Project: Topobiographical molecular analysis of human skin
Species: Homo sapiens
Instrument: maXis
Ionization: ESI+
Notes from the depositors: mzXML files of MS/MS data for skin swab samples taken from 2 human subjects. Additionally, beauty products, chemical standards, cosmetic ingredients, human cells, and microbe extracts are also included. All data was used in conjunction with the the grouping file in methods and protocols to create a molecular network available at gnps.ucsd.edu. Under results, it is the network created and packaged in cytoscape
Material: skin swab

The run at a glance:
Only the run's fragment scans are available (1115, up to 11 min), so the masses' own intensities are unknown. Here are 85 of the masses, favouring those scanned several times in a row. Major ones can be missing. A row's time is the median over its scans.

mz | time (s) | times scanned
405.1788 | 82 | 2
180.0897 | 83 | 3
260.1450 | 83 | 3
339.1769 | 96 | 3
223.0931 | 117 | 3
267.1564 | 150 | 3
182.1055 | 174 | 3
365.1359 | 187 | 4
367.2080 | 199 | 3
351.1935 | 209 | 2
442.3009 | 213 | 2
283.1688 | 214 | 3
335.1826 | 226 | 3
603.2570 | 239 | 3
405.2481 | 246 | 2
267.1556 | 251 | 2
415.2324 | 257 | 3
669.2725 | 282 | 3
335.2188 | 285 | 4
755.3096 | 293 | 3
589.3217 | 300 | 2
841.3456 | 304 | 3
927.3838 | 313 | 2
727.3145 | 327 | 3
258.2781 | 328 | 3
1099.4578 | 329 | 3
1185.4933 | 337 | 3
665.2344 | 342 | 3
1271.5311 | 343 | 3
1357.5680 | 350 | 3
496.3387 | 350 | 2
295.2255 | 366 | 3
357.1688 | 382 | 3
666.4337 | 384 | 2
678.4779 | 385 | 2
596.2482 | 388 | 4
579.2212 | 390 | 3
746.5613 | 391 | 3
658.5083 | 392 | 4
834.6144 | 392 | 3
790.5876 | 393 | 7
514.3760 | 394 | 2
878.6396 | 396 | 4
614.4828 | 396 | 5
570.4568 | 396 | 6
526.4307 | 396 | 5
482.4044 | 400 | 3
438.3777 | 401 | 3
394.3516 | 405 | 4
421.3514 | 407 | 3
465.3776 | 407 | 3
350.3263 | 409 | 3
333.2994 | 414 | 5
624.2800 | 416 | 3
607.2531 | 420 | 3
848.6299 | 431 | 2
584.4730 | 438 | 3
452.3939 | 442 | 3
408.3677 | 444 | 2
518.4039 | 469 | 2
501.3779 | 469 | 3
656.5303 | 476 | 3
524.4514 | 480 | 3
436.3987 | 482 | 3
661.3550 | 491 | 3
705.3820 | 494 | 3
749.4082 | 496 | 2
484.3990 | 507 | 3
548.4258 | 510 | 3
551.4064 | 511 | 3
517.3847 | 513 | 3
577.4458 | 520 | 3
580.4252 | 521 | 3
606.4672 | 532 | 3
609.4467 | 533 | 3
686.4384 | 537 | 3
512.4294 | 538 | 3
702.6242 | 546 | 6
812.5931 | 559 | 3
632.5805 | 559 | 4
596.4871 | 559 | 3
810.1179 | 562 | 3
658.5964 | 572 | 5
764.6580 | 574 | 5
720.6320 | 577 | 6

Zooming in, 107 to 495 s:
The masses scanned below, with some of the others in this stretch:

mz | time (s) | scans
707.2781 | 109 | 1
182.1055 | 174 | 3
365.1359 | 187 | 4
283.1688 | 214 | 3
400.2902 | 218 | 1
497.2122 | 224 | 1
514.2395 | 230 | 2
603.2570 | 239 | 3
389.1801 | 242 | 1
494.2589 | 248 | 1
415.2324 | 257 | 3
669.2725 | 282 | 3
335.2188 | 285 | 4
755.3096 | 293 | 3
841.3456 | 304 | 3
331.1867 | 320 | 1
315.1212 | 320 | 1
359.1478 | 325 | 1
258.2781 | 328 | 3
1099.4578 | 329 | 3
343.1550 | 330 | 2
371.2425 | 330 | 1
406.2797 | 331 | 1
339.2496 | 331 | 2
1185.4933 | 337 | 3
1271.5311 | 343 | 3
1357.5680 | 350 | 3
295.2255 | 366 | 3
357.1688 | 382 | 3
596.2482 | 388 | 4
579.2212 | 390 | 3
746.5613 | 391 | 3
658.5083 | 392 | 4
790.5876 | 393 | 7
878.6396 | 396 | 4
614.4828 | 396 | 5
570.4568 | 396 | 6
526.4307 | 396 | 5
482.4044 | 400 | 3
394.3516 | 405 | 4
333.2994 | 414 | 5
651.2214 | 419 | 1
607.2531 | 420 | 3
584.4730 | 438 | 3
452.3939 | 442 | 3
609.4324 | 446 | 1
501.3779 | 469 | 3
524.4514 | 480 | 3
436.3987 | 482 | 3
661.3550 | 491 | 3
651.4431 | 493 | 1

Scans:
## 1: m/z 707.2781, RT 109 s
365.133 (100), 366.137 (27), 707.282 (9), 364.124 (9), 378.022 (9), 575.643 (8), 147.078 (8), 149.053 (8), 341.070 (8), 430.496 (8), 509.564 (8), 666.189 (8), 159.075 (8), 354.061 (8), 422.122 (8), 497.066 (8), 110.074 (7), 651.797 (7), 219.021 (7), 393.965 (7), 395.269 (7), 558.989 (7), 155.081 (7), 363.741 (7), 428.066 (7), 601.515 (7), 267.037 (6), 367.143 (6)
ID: Tentatively Di(propylene glycol) dibenzoate, CC(COCC(C)OC(=O)c1ccccc1)OC(=O)c1ccccc1 or a related isomer (C20H22O5, [2M+Na]+). Another ion of the same compound would help confirm this.

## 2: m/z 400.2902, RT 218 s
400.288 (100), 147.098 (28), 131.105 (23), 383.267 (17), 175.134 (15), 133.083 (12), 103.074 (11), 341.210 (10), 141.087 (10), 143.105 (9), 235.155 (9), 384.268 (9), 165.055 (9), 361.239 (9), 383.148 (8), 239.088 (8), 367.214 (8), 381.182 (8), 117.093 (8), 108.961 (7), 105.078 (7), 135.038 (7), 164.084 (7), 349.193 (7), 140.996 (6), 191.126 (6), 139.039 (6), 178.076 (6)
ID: Tentative composition C18H42NO8+.

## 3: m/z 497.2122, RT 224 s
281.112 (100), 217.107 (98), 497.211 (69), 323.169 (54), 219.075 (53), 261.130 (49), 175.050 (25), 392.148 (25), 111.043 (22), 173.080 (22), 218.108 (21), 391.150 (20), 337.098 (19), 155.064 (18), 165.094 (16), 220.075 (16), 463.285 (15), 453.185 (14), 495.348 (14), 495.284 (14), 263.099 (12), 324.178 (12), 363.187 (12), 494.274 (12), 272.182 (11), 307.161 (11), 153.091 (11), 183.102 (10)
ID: Tentative composition C23H33N2O10+. Another ion of the same compound would help confirm this.
Peak assignments: 111.043 C6H7O2+; 153.091 C9H13O2+; 155.064 C3H11N2O5+; 173.080 C8H13O4+; 175.050 C9H7N2O2+; 183.102 C10H15O3+; 217.107 C10H17O5+; 219.075 C11H11N2O3+; 220.075 C15H10NO+; 261.130 C12H21O6+; 263.099 C13H15N2O4+; 272.182 C14H26NO4+; 281.112 C13H17N2O5+; 323.169 C14H27O8+ (loss of C9H6N2O2); 324.178 C17H26NO5+ (loss of C6H7NO5); 363.187 C19H27N2O5+ (loss of C4H6O5); 391.150 C19H23N2O7+ (loss of C4H10O3); 453.185 C21H29N2O9+ (loss of C2H4O); 497.211 C23H33N2O10+ (precursor)

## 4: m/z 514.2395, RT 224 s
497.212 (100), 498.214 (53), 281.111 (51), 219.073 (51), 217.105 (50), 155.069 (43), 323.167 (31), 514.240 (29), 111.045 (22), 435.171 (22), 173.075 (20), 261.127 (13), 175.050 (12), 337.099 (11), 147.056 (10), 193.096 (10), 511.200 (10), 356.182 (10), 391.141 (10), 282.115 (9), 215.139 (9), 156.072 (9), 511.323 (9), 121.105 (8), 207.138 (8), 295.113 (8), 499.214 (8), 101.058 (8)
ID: Likely formula C23H32N2O10 ([M+NH4]+, ion C23H36N3O10+).
Peak assignments: 111.045 C6H7O2+; 147.056 C8H7N2O+; 155.069 C8H11O3+; 175.050 C9H7N2O2+; 193.096 C10H13N2O2+; 207.138 C13H19O2+; 217.105 C10H17O5+; 219.073 C11H11N2O3+; 261.127 C19H17O+; 281.111 C13H17N2O5+; 323.167 C14H27O8+ (loss of C9H9N3O2); 337.099 C15H17N2O7+ (loss of C8H19NO3); 435.171 C21H27N2O8+; 497.212 C23H33N2O10+ (loss of NH3); 514.240 C23H36N3O10+ (precursor)

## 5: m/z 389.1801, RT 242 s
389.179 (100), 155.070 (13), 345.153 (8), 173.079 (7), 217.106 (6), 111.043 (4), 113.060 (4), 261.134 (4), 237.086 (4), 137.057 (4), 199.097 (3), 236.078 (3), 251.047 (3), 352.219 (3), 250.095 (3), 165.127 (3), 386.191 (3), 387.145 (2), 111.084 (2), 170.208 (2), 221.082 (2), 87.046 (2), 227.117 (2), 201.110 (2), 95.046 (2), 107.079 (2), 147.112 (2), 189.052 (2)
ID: Tentative composition C18H29O9+. This spectrum alone may not be enough to confirm it.
Structure candidates, most likely first: 1,4,7,14,17-pentaoxacyclotricosane-8,13,18,23-tetrone, O=C1CCCCC(=O)OCCOC(=O)CCCCC(=O)OCCOCCO1 as [M+H]+ (0.15); O=C(O)CCCCC(=O)OCCOCCOCCOC(=O)CCCCC(=O)O as [M+H-H2O]+ (0.03); not listed (0.82)
Peak assignments: 111.043 C6H7O2+; 113.060 C6H9O2+; 155.070 C8H11O3+; 165.127 C11H17O+; 173.079 C8H13O4+; 189.052 C11H9O3+; 199.097 C10H15O4+ (loss of C8H14O5); 201.110 C10H17O4+ (loss of C8H12O5); 217.106 C10H17O5+ (loss of C8H12O4); 261.134 C12H21O6+ (loss of C6H8O3); 345.153 C16H25O8+ (loss of C2H4O); 389.179 C18H29O9+ (precursor)

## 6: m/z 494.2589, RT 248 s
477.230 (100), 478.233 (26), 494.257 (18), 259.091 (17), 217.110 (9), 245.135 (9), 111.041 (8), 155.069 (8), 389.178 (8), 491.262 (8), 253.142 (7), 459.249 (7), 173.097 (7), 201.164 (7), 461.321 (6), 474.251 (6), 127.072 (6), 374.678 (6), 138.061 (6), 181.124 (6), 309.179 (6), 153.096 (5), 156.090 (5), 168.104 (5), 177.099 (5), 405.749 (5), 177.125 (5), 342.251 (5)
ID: Likely formula C22H36O11 ([M+NH4]+, ion C22H40NO11+). Class: Carboxylic acids and derivatives. A better scan would help confirm this.
Peak assignments: 155.069 C8H11O3+; 173.097 C12H13O+; 177.125 C12H17O+; 201.164 C15H21+; 245.135 C12H21O5+; 253.142 C14H21O4+; 389.178 C18H29O9+ (loss of C4H11NO2); 477.230 C22H37O11+ (loss of NH3); 494.257 C22H40NO11+ (precursor)

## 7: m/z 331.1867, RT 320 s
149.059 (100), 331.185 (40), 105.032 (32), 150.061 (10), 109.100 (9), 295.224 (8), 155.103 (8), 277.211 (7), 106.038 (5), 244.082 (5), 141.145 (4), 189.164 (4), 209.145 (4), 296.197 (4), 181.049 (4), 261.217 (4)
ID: Tentative composition C20H27O4+. A better scan would help confirm this.
Peak assignments: 105.032 C7H5O+; 109.100 C8H13+; 149.059 C9H9O2+ (loss of C11H18O2); 181.049 C9H9O4+ (loss of C11H18); 189.164 C14H21+ (loss of C6H6O4); 331.185 C20H27O4+ (precursor)

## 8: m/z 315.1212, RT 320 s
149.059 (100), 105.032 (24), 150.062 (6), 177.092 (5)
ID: Tentative composition C18H19O5+. A better scan would help confirm this.
Structure candidates for C18H18O5 [M+H]+, most likely first: Diethylene glycol dibenzoate, O=C(OCCOCCOC(=O)c1ccccc1)c1ccccc1 (0.23); not listed (0.77)
Peak assignments: 105.032 C7H5O+; 149.059 C9H9O2+ (loss of C9H10O3)

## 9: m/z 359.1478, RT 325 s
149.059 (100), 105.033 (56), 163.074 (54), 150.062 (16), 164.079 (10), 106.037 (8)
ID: Tentative composition C20H23O6+. A better scan would help confirm this.
Structure candidates for C20H22O6 [M+H]+, most likely first: Triethylene glycol dibenzoate, O=C(OCCOCCOCCOC(=O)c1ccccc1)c1ccccc1 (0.17); not listed (0.83)
Peak assignments: 105.033 C7H5O+; 149.059 C9H9O2+; 163.074 C10H11O2+ (loss of C10H12O4)

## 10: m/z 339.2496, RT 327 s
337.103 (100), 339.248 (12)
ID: Tentative composition C18H36NaO4+. A better scan would help confirm this. Some main peaks are unassigned, so the spectrum may be mixed.

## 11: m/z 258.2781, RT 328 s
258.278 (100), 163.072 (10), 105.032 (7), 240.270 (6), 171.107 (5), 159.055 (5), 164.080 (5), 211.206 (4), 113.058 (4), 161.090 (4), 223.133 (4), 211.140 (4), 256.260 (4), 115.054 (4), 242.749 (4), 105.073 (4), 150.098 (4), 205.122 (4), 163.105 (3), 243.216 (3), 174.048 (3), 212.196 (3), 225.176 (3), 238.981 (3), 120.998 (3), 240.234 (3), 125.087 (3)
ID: Tentative composition C16H36NO+. A better scan would help confirm this.

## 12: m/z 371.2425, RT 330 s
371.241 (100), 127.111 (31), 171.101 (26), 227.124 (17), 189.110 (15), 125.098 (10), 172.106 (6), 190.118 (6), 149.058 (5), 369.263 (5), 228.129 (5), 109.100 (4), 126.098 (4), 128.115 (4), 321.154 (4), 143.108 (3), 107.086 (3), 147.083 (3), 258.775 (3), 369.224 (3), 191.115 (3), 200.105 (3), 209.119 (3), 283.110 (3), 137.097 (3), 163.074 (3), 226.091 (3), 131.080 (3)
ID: Tentative composition C20H35O6+. A better scan would help confirm this.
Peak assignments: 107.086 C8H11+; 109.100 C8H13+; 127.111 C8H15O+; 149.058 C9H9O2+; 163.074 C10H11O2+; 171.101 C9H15O3+; 189.110 C9H17O4+ (loss of C11H18O2); 371.241 C20H35O6+ (precursor)

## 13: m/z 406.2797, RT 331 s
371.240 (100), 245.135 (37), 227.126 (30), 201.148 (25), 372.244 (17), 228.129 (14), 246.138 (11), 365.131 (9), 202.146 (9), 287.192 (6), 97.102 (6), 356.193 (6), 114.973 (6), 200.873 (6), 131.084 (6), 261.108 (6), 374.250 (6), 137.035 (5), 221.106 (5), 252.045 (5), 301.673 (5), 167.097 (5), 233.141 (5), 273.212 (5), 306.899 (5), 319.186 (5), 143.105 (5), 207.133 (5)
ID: Tentative composition C20H40NO7+.
Peak assignments: 97.102 C7H13+; 131.084 C10H11+; 143.105 C8H15O2+; 201.148 C11H21O3+; 245.135 C12H21O5+ (loss of C8H19NO2); 371.240 C20H35O6+ (loss of H2O + NH3); 374.250 C19H36NO6+ (loss of CH4O)

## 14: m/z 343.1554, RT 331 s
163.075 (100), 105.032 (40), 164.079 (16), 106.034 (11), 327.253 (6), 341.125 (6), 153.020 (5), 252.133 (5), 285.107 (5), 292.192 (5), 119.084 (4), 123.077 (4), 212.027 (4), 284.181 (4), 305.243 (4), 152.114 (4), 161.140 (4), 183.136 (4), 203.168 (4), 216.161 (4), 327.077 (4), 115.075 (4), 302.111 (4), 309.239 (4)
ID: Likely Di(propylene glycol) dibenzoate, CC(COCC(C)OC(=O)c1ccccc1)OC(=O)c1ccccc1 or a close isomer (C20H22O5, [M+H]+).
Structure candidates for C20H22O5 [M+H]+, most likely first: Di(propylene glycol) dibenzoate, CC(COCC(C)OC(=O)c1ccccc1)OC(=O)c1ccccc1 (0.43); 2-(2-benzoyloxypropoxy)propyl benzoate, CC(COC(=O)c1ccccc1)OCC(C)OC(=O)c1ccccc1 (0.08); 3-(3-benzoyloxypropoxy)propyl benzoate, O=C(OCCCOCCCOC(=O)c1ccccc1)c1ccccc1 (0.07); not listed (0.42)
Peak assignments: 105.032 C7H5O+; 115.075 C6H11O2+; 119.084 C9H11+; 163.075 C10H11O2+ (loss of C10H12O3)

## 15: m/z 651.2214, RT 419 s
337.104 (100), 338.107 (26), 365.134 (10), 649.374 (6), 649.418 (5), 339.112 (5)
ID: Composition C36H36NaO10+; not identified further. A better scan would help confirm this.

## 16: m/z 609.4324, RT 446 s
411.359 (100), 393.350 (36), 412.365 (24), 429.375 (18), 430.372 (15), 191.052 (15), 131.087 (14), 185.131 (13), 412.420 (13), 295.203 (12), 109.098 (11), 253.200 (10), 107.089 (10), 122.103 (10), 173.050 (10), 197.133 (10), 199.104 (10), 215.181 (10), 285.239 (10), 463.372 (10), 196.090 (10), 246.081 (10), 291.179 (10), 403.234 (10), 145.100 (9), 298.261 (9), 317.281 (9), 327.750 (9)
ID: Tentative composition C35H61O8+.
Peak assignments: 145.100 C11H13+; 185.131 C14H17+; 197.133 C15H17+; 215.181 C16H23+; 285.239 C17H33O3+; 291.179 C14H27O6+; 295.203 C21H27O+; 317.281 C22H37O+; 403.234 C20H35O8+; 411.359 C29H47O+ (loss of C6H14O7); 429.375 C29H49O2+ (loss of C6H12O6); 463.372 C29H51O4+ (loss of C6H10O4)

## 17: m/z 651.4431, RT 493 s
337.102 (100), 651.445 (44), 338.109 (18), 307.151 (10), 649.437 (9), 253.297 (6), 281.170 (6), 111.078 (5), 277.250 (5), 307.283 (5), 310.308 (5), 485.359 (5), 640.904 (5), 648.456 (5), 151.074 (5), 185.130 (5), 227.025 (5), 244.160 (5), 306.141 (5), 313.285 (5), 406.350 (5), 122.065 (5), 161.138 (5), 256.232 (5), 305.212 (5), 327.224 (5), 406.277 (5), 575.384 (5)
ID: Tentative composition C29H67N2O11S+. Another ion of the same compound would help confirm this.

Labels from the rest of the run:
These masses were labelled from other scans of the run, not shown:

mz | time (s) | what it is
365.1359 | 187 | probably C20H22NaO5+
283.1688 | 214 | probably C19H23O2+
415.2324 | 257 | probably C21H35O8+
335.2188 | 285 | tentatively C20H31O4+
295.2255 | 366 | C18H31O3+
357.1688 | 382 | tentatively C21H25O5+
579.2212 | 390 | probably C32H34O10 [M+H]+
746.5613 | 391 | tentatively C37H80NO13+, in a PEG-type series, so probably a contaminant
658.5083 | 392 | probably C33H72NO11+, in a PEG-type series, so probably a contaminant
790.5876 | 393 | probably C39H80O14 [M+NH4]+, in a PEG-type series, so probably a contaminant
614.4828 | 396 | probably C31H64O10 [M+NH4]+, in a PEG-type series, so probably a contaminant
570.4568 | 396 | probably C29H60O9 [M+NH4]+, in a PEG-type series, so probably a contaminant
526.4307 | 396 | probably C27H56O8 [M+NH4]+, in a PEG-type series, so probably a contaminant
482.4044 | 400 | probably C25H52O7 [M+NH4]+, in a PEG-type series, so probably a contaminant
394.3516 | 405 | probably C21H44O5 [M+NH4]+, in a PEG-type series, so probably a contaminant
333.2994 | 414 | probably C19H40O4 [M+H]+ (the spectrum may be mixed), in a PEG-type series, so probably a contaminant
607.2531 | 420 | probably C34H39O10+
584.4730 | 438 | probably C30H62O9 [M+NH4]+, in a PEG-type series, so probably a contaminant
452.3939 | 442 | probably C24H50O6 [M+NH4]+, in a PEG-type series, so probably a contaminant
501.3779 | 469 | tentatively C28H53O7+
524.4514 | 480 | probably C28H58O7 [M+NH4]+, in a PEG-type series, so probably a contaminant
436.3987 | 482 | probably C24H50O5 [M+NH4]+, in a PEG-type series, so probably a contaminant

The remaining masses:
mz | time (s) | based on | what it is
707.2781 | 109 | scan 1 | tentatively Di(propylene glycol) dibenzoate or an isomer, C20H22O5 [2M+Na]+, usually a lab contaminant
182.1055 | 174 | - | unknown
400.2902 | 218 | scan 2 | tentatively C18H42NO8+
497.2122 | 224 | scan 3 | tentatively C23H33N2O10+
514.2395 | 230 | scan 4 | probably C23H32N2O10 [M+NH4]+
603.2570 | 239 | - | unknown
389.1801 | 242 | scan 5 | tentatively C18H29O9+
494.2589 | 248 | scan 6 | probably C22H36O11 [M+NH4]+
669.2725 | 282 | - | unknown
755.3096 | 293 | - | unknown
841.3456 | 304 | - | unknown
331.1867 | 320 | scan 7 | tentatively C20H27O4+
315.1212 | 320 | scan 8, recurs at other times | tentatively C18H19O5+ (perhaps background, or a peak's tail)
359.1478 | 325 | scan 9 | tentatively C20H23O6+
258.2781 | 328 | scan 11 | tentatively C16H36NO+
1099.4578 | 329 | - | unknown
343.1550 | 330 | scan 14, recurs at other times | likely Di(propylene glycol) dibenzoate or an isomer, C20H22O5 [M+H]+, usually a lab contaminant (perhaps background, or a peak's tail)
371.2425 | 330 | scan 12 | tentatively C20H35O6+
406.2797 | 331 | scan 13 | tentatively C20H40NO7+
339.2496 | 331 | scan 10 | tentatively C18H36NaO4+ (the spectrum may be mixed)
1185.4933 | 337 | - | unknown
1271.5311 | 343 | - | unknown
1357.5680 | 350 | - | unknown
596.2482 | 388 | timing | probably [M+NH4]+ of the molecule that gives 579.2212 (C32H34O10)
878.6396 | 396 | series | likely a PEG-type polymer or detergent, in a series with steps of C2H4O
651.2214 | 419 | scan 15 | probably C36H36NaO10+
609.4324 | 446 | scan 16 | tentatively C35H61O8+
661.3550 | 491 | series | likely a PEG-type polymer or detergent, in a series with steps of C2H4O
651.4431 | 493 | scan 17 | tentatively C29H67N2O11S+

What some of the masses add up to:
- At 390 s, 2 masses probably come from one molecule, C32H34O10: 579.2212 [M+H]+ and 596.2482 [M+NH4]+.